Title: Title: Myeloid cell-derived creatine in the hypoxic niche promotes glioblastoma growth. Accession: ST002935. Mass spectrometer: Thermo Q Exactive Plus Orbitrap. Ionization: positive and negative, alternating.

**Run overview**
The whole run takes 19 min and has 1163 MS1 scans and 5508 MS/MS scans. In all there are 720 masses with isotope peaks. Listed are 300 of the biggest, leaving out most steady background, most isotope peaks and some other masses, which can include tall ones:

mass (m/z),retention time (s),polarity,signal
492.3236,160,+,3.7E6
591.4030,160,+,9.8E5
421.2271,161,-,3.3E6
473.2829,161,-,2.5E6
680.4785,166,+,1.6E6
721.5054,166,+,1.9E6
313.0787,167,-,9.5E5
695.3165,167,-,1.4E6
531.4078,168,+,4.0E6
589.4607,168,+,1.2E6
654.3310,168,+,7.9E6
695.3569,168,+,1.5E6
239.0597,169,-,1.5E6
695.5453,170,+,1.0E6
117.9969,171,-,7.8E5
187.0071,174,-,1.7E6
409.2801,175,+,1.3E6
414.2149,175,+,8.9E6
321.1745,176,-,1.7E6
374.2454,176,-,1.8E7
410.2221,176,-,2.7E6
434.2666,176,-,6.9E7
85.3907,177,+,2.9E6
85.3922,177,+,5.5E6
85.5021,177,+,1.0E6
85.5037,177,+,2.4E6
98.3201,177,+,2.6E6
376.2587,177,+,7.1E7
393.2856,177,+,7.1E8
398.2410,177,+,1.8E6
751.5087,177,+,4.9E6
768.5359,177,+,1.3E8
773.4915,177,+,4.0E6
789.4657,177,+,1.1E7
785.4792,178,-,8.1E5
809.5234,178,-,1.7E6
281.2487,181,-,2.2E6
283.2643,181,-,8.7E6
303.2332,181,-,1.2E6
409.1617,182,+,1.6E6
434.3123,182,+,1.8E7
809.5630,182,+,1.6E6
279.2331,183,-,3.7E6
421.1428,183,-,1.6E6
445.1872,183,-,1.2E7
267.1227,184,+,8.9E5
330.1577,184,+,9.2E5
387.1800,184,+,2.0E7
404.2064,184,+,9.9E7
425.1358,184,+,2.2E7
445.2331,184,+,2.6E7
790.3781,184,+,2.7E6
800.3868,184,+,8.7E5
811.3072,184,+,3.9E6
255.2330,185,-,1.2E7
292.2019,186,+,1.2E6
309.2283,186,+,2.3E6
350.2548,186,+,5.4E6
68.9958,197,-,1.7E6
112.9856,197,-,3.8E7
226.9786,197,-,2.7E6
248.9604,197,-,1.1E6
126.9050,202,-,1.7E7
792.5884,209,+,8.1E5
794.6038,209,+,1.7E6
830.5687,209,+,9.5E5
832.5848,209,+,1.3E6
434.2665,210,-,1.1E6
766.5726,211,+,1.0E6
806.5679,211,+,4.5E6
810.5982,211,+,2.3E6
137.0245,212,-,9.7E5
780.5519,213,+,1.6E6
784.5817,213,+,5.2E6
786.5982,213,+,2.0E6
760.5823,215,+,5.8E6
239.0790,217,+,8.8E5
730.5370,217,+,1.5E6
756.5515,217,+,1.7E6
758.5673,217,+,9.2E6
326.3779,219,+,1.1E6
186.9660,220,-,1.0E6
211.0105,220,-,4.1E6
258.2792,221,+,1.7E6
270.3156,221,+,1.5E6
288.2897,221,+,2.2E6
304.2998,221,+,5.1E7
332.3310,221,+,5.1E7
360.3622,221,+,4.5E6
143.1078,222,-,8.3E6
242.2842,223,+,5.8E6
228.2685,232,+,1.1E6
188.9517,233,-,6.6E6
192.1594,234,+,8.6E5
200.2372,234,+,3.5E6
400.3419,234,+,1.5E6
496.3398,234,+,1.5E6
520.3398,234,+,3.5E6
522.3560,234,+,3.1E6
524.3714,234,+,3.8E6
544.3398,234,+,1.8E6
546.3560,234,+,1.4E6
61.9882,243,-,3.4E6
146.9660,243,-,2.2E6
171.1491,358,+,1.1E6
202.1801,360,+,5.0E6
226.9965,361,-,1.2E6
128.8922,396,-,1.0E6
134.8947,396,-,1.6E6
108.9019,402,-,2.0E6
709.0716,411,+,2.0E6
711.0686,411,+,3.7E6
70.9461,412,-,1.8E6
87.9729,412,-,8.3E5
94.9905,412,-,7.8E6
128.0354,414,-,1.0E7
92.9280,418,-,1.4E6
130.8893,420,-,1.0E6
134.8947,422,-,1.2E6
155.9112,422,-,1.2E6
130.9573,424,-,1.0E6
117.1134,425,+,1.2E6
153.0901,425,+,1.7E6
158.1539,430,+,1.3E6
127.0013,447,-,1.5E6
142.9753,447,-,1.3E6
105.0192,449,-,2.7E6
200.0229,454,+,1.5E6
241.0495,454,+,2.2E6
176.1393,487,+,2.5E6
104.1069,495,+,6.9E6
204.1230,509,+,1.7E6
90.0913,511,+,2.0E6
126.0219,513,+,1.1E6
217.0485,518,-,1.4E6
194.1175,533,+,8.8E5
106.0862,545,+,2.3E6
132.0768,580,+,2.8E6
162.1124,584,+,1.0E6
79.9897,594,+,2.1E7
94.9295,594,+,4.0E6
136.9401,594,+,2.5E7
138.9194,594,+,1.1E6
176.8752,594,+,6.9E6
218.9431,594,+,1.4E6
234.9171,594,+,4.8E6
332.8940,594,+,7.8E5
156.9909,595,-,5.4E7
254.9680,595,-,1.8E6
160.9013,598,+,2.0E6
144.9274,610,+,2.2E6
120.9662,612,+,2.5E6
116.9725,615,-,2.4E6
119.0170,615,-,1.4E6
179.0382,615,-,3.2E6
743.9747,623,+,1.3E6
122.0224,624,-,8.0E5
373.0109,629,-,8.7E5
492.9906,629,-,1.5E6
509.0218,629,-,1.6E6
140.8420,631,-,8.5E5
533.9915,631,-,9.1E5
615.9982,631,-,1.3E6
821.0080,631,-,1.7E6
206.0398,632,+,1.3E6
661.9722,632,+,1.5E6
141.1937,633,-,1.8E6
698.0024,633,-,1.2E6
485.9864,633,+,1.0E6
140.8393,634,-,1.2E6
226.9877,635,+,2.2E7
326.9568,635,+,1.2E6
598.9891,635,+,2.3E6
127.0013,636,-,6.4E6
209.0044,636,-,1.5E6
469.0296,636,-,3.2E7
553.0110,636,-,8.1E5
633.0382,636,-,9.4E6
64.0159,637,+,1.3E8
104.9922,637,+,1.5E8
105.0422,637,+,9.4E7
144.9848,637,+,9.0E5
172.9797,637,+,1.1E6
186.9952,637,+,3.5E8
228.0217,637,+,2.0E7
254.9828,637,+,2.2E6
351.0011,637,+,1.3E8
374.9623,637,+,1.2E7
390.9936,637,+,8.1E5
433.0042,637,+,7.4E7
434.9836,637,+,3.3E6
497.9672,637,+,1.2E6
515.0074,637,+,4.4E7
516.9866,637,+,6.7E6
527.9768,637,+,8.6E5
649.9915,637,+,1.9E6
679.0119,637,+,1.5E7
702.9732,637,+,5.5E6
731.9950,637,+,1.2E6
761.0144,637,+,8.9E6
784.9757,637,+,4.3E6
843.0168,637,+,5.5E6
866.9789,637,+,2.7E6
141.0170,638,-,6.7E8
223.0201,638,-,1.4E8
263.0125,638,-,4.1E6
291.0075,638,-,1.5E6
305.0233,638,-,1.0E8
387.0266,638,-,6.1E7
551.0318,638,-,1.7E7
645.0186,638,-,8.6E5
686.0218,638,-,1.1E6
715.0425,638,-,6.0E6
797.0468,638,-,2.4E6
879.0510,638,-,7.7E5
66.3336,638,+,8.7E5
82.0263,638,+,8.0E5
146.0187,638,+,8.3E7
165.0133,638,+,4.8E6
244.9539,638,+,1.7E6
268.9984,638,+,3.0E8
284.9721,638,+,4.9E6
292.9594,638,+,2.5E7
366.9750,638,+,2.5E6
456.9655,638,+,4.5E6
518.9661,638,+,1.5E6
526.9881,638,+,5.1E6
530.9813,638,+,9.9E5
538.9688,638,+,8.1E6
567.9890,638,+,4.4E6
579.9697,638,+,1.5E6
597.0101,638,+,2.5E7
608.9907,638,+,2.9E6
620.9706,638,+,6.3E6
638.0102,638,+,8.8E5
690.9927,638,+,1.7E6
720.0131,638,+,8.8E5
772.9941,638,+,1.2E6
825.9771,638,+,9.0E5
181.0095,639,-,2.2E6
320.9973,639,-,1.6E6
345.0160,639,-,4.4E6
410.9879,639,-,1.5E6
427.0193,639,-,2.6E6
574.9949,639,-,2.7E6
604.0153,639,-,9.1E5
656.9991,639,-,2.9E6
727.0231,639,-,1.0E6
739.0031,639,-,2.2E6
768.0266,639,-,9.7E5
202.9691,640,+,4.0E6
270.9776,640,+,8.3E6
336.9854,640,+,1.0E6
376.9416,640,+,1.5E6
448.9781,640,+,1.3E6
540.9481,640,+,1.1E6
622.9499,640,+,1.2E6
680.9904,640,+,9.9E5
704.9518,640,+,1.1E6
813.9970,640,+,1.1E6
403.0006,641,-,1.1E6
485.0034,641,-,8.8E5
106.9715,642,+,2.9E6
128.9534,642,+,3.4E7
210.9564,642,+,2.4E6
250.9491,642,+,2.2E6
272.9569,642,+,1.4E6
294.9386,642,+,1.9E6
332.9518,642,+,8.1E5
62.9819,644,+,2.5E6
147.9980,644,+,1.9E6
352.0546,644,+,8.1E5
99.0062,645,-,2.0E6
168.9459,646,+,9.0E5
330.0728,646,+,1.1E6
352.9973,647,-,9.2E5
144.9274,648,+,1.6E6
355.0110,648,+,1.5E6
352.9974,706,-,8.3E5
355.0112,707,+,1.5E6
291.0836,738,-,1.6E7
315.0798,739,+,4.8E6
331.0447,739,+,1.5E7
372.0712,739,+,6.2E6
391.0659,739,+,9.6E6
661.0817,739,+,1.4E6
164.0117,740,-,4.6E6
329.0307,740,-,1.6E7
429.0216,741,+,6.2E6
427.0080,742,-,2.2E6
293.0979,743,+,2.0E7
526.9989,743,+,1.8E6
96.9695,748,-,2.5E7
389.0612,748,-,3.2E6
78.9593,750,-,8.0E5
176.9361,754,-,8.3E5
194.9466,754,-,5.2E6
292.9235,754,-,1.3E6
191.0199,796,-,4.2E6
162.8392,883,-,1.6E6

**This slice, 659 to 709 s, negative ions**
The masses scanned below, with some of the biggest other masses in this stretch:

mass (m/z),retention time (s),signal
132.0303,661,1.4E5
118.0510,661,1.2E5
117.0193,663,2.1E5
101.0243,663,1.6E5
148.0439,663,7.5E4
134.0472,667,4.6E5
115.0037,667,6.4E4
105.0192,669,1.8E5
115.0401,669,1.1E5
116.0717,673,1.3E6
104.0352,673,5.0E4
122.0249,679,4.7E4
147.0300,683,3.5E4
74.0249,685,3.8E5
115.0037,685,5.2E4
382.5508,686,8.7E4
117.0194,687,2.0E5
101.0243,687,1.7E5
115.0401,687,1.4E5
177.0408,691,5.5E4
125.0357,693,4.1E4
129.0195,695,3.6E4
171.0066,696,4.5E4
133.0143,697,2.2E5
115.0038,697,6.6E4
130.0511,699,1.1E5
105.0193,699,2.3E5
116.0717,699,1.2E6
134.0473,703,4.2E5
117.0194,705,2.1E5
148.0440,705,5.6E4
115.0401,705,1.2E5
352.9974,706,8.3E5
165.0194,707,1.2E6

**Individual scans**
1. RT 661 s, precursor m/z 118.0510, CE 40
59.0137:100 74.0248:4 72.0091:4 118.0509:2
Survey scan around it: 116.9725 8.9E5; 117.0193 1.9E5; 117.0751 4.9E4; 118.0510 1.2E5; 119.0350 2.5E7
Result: Ion C4H8NO3-, likely [M-H]- of C4H9NO3; structure open. Likely class: Carboxylic acids and derivatives.
Ranked candidates for C4H9NO3 [M-H]-:
  threonine, CC(O)C(N)C(=O)O: 44%
  N-hydroxy-N-(2-hydroxyethyl)acetamide, CC(=O)N(O)CCO: 9%
  .gamma.-Amino-.beta.-hydroxybutyric acid, NCC(O)CC(=O)O: 8%
  N-ethoxy-N-hydroxyacetamide, CCON(O)C(C)=O: 8%
  N-hydroxy-N-(1-hydroxyethyl)acetamide, CC(=O)N(O)C(C)O: 5%
  other: 26%
Annotated peaks:
  m/z 118.0509 C4H8NO3- precursor
  m/z 74.0248 C2H4NO2- (loss of C2H4O)
  m/z 59.0137 C2H3O2- (loss of C2H5NO)

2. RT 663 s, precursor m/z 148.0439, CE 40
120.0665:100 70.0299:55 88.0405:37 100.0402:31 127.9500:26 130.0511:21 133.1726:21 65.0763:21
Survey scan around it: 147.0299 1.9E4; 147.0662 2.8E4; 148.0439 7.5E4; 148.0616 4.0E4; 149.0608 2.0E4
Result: Composition C5H10NO2S-; not identified further. This scan alone may not settle the call. Much of the strong signal is not assigned to this ion.

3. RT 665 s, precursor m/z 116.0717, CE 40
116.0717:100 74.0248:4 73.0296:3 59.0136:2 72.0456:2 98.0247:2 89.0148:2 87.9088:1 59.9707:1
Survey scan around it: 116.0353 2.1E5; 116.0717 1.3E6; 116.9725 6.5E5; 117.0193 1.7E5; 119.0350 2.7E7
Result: Composition C5H10NO2-; not identified further. Likely class: Carboxylic acids and derivatives.
Annotated peaks:
  m/z 116.0717 C5H10NO2- precursor
  m/z 74.0248 C2H4NO2- (loss of C3H6)
  m/z 73.0296 C3H5O2- (loss of C2H5N)
  m/z 72.0456 C3H6NO- (loss of C2H4O)
  m/z 59.0136 C2H3O2- (loss of C3H7N)

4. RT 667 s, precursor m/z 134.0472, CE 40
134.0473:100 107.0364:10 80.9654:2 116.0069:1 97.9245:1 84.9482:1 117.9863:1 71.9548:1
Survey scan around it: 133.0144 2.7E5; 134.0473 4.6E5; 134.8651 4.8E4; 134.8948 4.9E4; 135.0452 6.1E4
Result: Composition C5H4N5-; not identified further.
Annotated peaks:
  m/z 134.0473 C5H4N5- precursor
  m/z 107.0364 C4H3N4- (loss of HCN)

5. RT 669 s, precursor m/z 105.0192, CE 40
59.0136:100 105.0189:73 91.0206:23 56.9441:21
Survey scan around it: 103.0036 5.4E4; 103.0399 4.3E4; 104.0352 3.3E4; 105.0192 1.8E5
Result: Composition C3H5O4-; not identified further.
Annotated peaks:
  m/z 105.0189 C3H5O4- precursor
  m/z 59.0136 C2H3O2- (loss of CH2O2)

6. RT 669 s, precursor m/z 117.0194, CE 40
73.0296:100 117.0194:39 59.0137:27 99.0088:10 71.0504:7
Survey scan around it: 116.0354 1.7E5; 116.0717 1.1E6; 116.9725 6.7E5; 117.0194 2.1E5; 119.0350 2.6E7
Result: Composition C4H5O4-; not identified further.
Annotated peaks:
  m/z 117.0194 C4H5O4- precursor
  m/z 99.0088 C4H3O3- (loss of H2O)
  m/z 73.0296 C3H5O2- (loss of CO2)
  m/z 59.0137 C2H3O2- (loss of C2H2O2)

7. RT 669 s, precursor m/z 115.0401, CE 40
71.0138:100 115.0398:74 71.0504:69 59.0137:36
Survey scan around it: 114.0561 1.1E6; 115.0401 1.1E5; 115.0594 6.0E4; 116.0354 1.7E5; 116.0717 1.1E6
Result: Ion C5H7O3-, likely [M-H]- of C5H8O3; structure open.
Ranked candidates for C5H8O3 [M-H]-:
  5-oxopentanoate, O=CCCCC(=O)O: 22%
  other: 78%
Annotated peaks:
  m/z 115.0398 C5H7O3- precursor
  m/z 71.0504 C4H7O- (loss of CO2)
  m/z 71.0138 C3H3O2- (loss of C2H4O)
  m/z 59.0137 C2H3O2- (loss of C3H4O)

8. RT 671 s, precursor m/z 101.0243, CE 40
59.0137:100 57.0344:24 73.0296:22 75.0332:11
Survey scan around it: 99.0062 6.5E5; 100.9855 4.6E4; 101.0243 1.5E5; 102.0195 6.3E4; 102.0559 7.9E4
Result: Ion C4H5O3-, likely [M-H]- of C4H6O3; structure open.
Ranked candidates for C4H6O3 [M-H]-:
  Acetic anhydride, CC(=O)OC(C)=O: 20%
  3,4-dihydroxybut-3-en-2-one, CC(=O)C(O)=CO: 17%
  Methyl pyruvate, COC(=O)C(C)=O: 4%
  other: 59%
Annotated peaks:
  m/z 73.0296 C3H5O2- (loss of CO)
  m/z 59.0137 C2H3O2- (loss of C2H2O)
  m/z 57.0344 C3H5O- (loss of CO2)

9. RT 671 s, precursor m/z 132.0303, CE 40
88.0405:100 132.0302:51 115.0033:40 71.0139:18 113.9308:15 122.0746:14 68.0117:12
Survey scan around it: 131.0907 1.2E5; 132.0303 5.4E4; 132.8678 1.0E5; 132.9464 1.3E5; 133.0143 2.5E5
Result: Composition C4H6NO4-; not identified further. Likely class: Carboxylic acids and derivatives.
Annotated peaks:
  m/z 132.0302 C4H6NO4- precursor
  m/z 115.0033 C4H3O4- (loss of NH3)
  m/z 88.0405 C3H6NO2- (loss of CO2)
  m/z 71.0139 C3H3O2- (loss of CH3NO2)

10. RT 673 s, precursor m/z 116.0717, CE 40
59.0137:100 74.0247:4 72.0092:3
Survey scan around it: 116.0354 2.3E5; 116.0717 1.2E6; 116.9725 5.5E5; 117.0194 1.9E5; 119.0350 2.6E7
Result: Composition C5H10NO2-; not identified further.
Annotated peaks:
  m/z 59.0137 C2H3O2- (loss of C3H7N)

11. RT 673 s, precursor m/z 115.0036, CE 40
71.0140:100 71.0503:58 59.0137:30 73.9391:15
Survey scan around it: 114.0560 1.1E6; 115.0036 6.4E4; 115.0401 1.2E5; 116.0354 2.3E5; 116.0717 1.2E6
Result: Composition C4H3O4-; not identified further.
Annotated peaks:
  m/z 71.0140 C3H3O2- (loss of CO2)
  m/z 59.0137 C2H3O2- (loss of C2O2)

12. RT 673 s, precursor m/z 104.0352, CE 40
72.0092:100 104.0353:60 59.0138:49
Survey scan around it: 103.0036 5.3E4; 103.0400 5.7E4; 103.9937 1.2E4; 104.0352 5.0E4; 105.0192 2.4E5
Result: [M-H]- of C3H7NO3, probably SERINE, NC(CO)C(=O)O. Likely class: Carboxylic acids and derivatives. This scan alone may not settle the call.
Ranked candidates for C3H7NO3 [M-H]-:
  SERINE, NC(CO)C(=O)O: 83%
  other: 17%
Annotated peaks:
  m/z 104.0353 C3H6NO3- precursor
  m/z 72.0092 C2H2NO2- (loss of CH4O)
  m/z 59.0138 C2H3O2- acetate or sugar cross-ring ion

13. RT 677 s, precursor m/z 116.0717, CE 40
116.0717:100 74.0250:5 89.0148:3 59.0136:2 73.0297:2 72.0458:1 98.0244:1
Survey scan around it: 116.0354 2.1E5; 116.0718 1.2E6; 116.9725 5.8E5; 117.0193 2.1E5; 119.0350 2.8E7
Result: Composition C5H10NO2-; not identified further. Likely class: Carboxylic acids and derivatives.
Annotated peaks:
  m/z 116.0717 C5H10NO2- precursor
  m/z 74.0250 C2H4NO2- (loss of C3H6)
  m/z 73.0297 C3H5O2- (loss of C2H5N)
  m/z 72.0458 C3H6NO- (loss of C2H4O)
  m/z 59.0136 C2H3O2- (loss of C3H7N)

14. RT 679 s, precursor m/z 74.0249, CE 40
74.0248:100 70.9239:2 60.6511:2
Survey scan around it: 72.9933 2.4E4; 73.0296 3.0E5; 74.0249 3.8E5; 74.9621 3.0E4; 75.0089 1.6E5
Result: Ion formula probably C2H4NO2-. This scan alone may not settle the call.

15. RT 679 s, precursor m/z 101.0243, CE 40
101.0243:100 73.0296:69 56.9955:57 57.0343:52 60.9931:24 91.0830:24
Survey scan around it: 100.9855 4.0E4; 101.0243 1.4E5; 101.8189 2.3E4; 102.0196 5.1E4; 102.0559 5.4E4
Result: Ion C4H5O3-, likely [M-H]- of C4H6O3; structure open.
Ranked candidates for C4H6O3 [M-H]-:
  2-Oxobutyric acid, CCC(=O)C(=O)O: 48%
  other: 52%
Annotated peaks:
  m/z 101.0243 C4H5O3- precursor
  m/z 73.0296 C3H5O2- (loss of CO)
  m/z 60.9931 CHO3- (loss of C3H4)
  m/z 57.0343 C3H5O- (loss of CO2)

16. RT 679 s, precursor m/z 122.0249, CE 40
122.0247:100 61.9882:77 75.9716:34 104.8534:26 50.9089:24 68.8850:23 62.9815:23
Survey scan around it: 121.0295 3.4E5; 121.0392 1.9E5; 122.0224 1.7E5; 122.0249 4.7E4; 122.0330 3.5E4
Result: Likely inorganic or metal-containing ion.

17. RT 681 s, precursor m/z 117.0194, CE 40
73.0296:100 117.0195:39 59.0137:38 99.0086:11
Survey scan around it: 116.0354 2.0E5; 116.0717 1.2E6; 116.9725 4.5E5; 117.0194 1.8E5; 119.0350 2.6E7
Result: Composition C4H5O4-; not identified further.
Annotated peaks:
  m/z 117.0195 C4H5O4- precursor
  m/z 99.0086 C4H3O3- (loss of H2O)
  m/z 73.0296 C3H5O2- (loss of CO2)
  m/z 59.0137 C2H3O2- (loss of C2H2O2)

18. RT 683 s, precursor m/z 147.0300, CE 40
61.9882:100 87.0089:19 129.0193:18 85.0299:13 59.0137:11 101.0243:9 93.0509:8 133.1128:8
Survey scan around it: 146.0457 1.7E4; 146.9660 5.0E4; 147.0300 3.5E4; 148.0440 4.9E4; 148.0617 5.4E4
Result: Composition C5H7O5-; not identified further. Much of the strong signal is not assigned to this ion. The spectrum may be mixed.

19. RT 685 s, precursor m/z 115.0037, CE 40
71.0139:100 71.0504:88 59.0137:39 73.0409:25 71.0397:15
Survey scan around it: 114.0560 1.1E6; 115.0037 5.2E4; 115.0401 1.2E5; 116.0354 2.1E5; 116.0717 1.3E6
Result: Composition C4H3O4-; not identified further. This scan alone may not settle the call. The spectrum may be mixed.
Annotated peaks:
  m/z 71.0139 C3H3O2- (loss of CO2)
  m/z 59.0137 C2H3O2- (loss of C2O2)

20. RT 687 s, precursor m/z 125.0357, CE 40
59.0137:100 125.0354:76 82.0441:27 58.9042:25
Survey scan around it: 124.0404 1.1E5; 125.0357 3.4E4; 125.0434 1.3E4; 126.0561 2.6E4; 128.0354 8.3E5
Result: Ion formula probably C5H5N2O2-.
Annotated peaks:
  m/z 125.0354 C5H5N2O2- precursor
  m/z 59.0137 C2H3O2- (loss of C3H2N2)

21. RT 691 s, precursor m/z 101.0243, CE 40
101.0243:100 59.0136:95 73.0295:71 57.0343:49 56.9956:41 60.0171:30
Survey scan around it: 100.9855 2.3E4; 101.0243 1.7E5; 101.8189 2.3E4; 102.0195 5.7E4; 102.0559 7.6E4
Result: Ion C4H5O3-, likely [M-H]- of C4H6O3; structure open.
Annotated peaks:
  m/z 101.0243 C4H5O3- precursor
  m/z 73.0295 C3H5O2- (loss of CO)
  m/z 59.0136 C2H3O2- (loss of C2H2O)
  m/z 57.0343 C3H5O- (loss of CO2)

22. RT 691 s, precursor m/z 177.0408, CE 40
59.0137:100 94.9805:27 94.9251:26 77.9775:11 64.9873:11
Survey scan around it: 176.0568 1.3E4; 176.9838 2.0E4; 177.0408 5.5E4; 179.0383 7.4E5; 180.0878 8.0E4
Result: Composition C6H9O6-; not identified further.
Annotated peaks:
  m/z 59.0137 C2H3O2-

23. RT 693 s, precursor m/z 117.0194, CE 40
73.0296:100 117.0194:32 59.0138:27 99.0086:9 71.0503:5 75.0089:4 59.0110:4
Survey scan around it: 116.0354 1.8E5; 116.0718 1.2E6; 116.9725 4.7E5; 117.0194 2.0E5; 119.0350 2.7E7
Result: Composition C4H5O4-; not identified further.
Annotated peaks:
  m/z 117.0194 C4H5O4- precursor
  m/z 99.0086 C4H3O3- (loss of H2O)
  m/z 75.0089 C2H3O3- (loss of C2H2O)
  m/z 73.0296 C3H5O2- (loss of CO2)
  m/z 59.0138 C2H3O2- (loss of C2H2O2)

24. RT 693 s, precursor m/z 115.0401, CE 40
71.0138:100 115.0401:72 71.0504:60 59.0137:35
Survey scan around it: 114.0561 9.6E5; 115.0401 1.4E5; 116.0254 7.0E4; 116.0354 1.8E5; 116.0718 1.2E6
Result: Ion C5H7O3-, likely [M-H]- of C5H8O3; structure open.
Ranked candidates for C5H8O3 [M-H]-:
  5-oxopentanoate, O=CCCCC(=O)O: 22%
  other: 78%
Annotated peaks:
  m/z 115.0401 C5H7O3- precursor
  m/z 71.0504 C4H7O- (loss of CO2)
  m/z 71.0138 C3H3O2- (loss of C2H4O)
  m/z 59.0137 C2H3O2- (loss of C3H4O)

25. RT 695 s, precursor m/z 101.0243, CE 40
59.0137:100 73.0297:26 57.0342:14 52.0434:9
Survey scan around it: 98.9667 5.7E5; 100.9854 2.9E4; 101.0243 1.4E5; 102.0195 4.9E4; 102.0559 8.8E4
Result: Ion C4H5O3-, likely [M-H]- of C4H6O3; structure open.
Ranked candidates for C4H6O3 [M-H]-:
  Acetic anhydride, CC(=O)OC(C)=O: 20%
  3,4-dihydroxybut-3-en-2-one, CC(=O)C(O)=CO: 17%
  Methyl pyruvate, COC(=O)C(C)=O: 4%
  other: 59%
Annotated peaks:
  m/z 73.0297 C3H5O2- (loss of CO)
  m/z 59.0137 C2H3O2- (loss of C2H2O)
  m/z 57.0342 C3H5O- (loss of CO2)

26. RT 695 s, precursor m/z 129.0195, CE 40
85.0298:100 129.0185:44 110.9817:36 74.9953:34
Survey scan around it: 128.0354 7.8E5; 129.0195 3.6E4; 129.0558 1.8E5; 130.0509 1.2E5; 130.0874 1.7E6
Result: Ion C5H5O4-, likely [M-H]- of C5H6O4; structure open. The spectrum may be mixed.
Ranked candidates for C5H6O4 [M-H]-:
  Itaconic acid, C=C(CC(=O)O)C(=O)O: 8%
  Citraconic acid, CC(=CC(=O)O)C(=O)O: 6%
  other: 86%
Annotated peaks:
  m/z 129.0185 C5H5O4- precursor
  m/z 85.0298 C4H5O2- (loss of CO2)

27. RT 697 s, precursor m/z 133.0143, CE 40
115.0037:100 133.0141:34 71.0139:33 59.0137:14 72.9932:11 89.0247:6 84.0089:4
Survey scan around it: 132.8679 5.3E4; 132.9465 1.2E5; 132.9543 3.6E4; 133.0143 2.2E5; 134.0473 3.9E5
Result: Composition C4H5O5-; not identified further.
Annotated peaks:
  m/z 133.0141 C4H5O5- precursor
  m/z 115.0037 C4H3O4- (loss of H2O)
  m/z 89.0247 C3H5O3- (loss of CO2)
  m/z 72.9932 C2HO3- (loss of C2H4O2)
  m/z 71.0139 C3H3O2- (loss of CH2O3)
  m/z 59.0137 C2H3O2- (loss of C2H2O3)

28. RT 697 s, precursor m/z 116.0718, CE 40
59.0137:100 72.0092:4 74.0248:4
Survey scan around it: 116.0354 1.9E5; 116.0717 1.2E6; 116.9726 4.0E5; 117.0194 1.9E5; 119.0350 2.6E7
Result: Composition C5H10NO2-; not identified further.
Annotated peaks:
  m/z 72.0092 C2H2NO2- (loss of C3H8)
  m/z 59.0137 C2H3O2- (loss of C3H7N)

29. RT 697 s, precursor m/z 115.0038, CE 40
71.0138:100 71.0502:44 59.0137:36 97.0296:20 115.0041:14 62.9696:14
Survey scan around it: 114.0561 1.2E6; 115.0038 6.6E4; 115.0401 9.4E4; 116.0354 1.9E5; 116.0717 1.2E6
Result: Composition C4H3O4-; not identified further.
Annotated peaks:
  m/z 115.0041 C4H3O4- precursor
  m/z 71.0138 C3H3O2- (loss of CO2)
  m/z 59.0137 C2H3O2- (loss of C2O2)

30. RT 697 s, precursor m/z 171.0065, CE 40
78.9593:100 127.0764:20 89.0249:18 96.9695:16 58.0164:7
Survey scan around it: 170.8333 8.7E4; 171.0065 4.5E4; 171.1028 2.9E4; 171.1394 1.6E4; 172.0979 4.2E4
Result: Ion formula probably C3H8O6P-. This scan alone may not settle the call. The spectrum may be mixed.
Annotated peaks:
  m/z 96.9695 H2O4P- (loss of C3H6O2)
  m/z 89.0249 C3H5O3- (loss of H3O3P)
  m/z 78.9593 O3P- (loss of C3H8O3)

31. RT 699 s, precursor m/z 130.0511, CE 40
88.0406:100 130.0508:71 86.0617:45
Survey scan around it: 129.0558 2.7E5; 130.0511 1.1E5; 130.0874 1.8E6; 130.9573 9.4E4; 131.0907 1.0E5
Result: Ion C5H8NO3-, likely [M-H]- of C5H9NO3; structure open. Likely class: Carboxylic acids and derivatives.
Ranked candidates for C5H9NO3 [M-H]-:
  N-acetylalanine, CC(=O)NC(C)C(=O)O: 25%
  other: 75%
Annotated peaks:
  m/z 130.0508 C5H8NO3- precursor
  m/z 88.0406 C3H6NO2- (loss of C2H2O)
  m/z 86.0617 C4H8NO- (loss of CO2)

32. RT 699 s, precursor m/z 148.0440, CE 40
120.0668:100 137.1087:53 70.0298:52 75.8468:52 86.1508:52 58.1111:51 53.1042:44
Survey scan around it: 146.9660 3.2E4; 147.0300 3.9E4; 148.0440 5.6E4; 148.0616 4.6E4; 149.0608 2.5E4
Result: Composition C5H10NO2S-; not identified further. This scan alone may not settle the call. Much of the strong signal is not assigned to this ion.

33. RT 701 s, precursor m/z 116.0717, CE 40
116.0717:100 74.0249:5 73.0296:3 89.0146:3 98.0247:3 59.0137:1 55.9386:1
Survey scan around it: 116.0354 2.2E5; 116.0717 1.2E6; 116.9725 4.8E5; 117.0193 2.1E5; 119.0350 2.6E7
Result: Composition C5H10NO2-; not identified further.
Annotated peaks:
  m/z 116.0717 C5H10NO2- precursor
  m/z 74.0249 C2H4NO2- (loss of C3H6)
  m/z 73.0296 C3H5O2- (loss of C2H5N)
  m/z 59.0137 C2H3O2- (loss of C3H7N)

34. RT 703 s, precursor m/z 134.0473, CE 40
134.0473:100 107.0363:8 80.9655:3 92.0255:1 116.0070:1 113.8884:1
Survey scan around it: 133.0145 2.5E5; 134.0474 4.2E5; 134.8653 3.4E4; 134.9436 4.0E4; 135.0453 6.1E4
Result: Composition C5H4N5-; not identified further.
Annotated peaks:
  m/z 134.0473 C5H4N5- precursor
  m/z 107.0363 C4H3N4- (loss of HCN)
  m/z 92.0255 C4H2N3- (loss of CH2N2)

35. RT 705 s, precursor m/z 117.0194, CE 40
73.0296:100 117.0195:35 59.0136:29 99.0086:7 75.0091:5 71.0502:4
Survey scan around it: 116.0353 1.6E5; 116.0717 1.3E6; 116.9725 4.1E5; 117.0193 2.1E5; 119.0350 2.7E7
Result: Composition C4H5O4-; not identified further.
Annotated peaks:
  m/z 117.0195 C4H5O4- precursor
  m/z 99.0086 C4H3O3- (loss of H2O)
  m/z 75.0091 C2H3O3- (loss of C2H2O)
  m/z 73.0296 C3H5O2- (loss of CO2)
  m/z 59.0136 C2H3O2- (loss of C2H2O2)

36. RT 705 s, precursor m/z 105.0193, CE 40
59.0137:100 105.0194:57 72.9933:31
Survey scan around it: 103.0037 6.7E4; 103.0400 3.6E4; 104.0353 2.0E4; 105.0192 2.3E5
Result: Composition C3H5O4-; not identified further.
Annotated peaks:
  m/z 105.0194 C3H5O4- precursor
  m/z 72.9933 C2HO3- (loss of CH4O)
  m/z 59.0137 C2H3O2- (loss of CH2O2)

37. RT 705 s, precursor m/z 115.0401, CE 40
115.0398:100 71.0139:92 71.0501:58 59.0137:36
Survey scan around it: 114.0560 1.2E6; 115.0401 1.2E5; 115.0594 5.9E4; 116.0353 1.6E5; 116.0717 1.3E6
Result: Ion C5H7O3-, likely [M-H]- of C5H8O3; structure open.
Ranked candidates for C5H8O3 [M-H]-:
  5-oxopentanoate, O=CCCCC(=O)O: 22%
  other: 78%
Annotated peaks:
  m/z 115.0398 C5H7O3- precursor
  m/z 71.0501 C4H7O- (loss of CO2)
  m/z 71.0139 C3H3O2- (loss of C2H4O)
  m/z 59.0137 C2H3O2- (loss of C3H4O)

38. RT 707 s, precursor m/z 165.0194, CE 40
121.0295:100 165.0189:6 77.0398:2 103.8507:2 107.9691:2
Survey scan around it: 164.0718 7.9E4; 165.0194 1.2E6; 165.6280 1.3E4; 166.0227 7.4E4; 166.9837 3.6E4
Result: Ion C8H5O4-, likely [M-H]- of C8H6O4; structure open.
Ranked candidates for C8H6O4 [M-H]-:
  Terephthalic acid, O=C(O)c1ccc(C(=O)O)cc1: 48%
  other: 52%
Annotated peaks:
  m/z 165.0189 C8H5O4- precursor
  m/z 121.0295 C7H5O2- (loss of CO2)

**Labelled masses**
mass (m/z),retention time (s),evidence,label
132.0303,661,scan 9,C4H6NO4-
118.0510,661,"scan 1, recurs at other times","probably C4H9NO3 [M-H]- (perhaps background, or a peak's tail)"
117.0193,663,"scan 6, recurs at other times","C4H5O4- (perhaps background, or a peak's tail)"
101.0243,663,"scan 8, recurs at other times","probably C4H6O3 [M-H]- (perhaps background, or a peak's tail)"
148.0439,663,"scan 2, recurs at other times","probably C5H10NO2S- (the spectrum may be mixed) (perhaps background, or a peak's tail)"
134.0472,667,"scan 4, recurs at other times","C5H4N5- (perhaps background, or a peak's tail)"
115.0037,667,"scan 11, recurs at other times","C4H3O4- (perhaps background, or a peak's tail)"
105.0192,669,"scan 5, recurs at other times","C3H5O4- (perhaps background, or a peak's tail)"
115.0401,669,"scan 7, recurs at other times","probably C5H8O3 [M-H]- (perhaps background, or a peak's tail)"
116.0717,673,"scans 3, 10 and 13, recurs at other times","C5H10NO2- (perhaps background, or a peak's tail)"
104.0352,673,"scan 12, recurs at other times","likely SERINE, C3H7NO3 [M-H]- (perhaps background, or a peak's tail)"
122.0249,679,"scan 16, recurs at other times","probably an inorganic or metal-containing ion (perhaps background, or a peak's tail)"
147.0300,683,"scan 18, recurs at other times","probably C5H7O5- (the spectrum may be mixed) (perhaps background, or a peak's tail)"
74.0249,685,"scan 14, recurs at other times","tentatively C2H4NO2- (perhaps background, or a peak's tail)"
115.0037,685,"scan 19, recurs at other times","probably C4H3O4- (the spectrum may be mixed) (perhaps background, or a peak's tail)"
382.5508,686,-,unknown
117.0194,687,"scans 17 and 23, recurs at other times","C4H5O4- (perhaps background, or a peak's tail)"
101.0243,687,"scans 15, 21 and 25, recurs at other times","probably C4H6O3 [M-H]- (perhaps background, or a peak's tail)"
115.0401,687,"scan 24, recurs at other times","probably C5H8O3 [M-H]- (perhaps background, or a peak's tail)"
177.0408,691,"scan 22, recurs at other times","C6H9O6- (perhaps background, or a peak's tail)"
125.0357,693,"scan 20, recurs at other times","tentatively C5H5N2O2- (perhaps background, or a peak's tail)"
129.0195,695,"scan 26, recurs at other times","probably C5H6O4 [M-H]- (the spectrum may be mixed) (perhaps background, or a peak's tail)"
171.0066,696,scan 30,tentatively C3H8O6P- (the spectrum may be mixed)
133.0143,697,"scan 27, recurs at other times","C4H5O5- (perhaps background, or a peak's tail)"
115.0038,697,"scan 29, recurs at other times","C4H3O4- (perhaps background, or a peak's tail)"
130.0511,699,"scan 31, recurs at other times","probably C5H9NO3 [M-H]- (perhaps background, or a peak's tail)"
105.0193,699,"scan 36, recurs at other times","C3H5O4- (perhaps background, or a peak's tail)"
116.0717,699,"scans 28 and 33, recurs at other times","C5H10NO2- (perhaps background, or a peak's tail)"
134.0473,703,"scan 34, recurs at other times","C5H4N5- (perhaps background, or a peak's tail)"
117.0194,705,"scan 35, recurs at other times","C4H5O4- (perhaps background, or a peak's tail)"
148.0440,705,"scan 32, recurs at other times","probably C5H10NO2S- (the spectrum may be mixed) (perhaps background, or a peak's tail)"
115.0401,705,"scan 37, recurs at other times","probably C5H8O3 [M-H]- (perhaps background, or a peak's tail)"
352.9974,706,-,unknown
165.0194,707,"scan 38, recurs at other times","probably C8H6O4 [M-H]- (perhaps background, or a peak's tail)"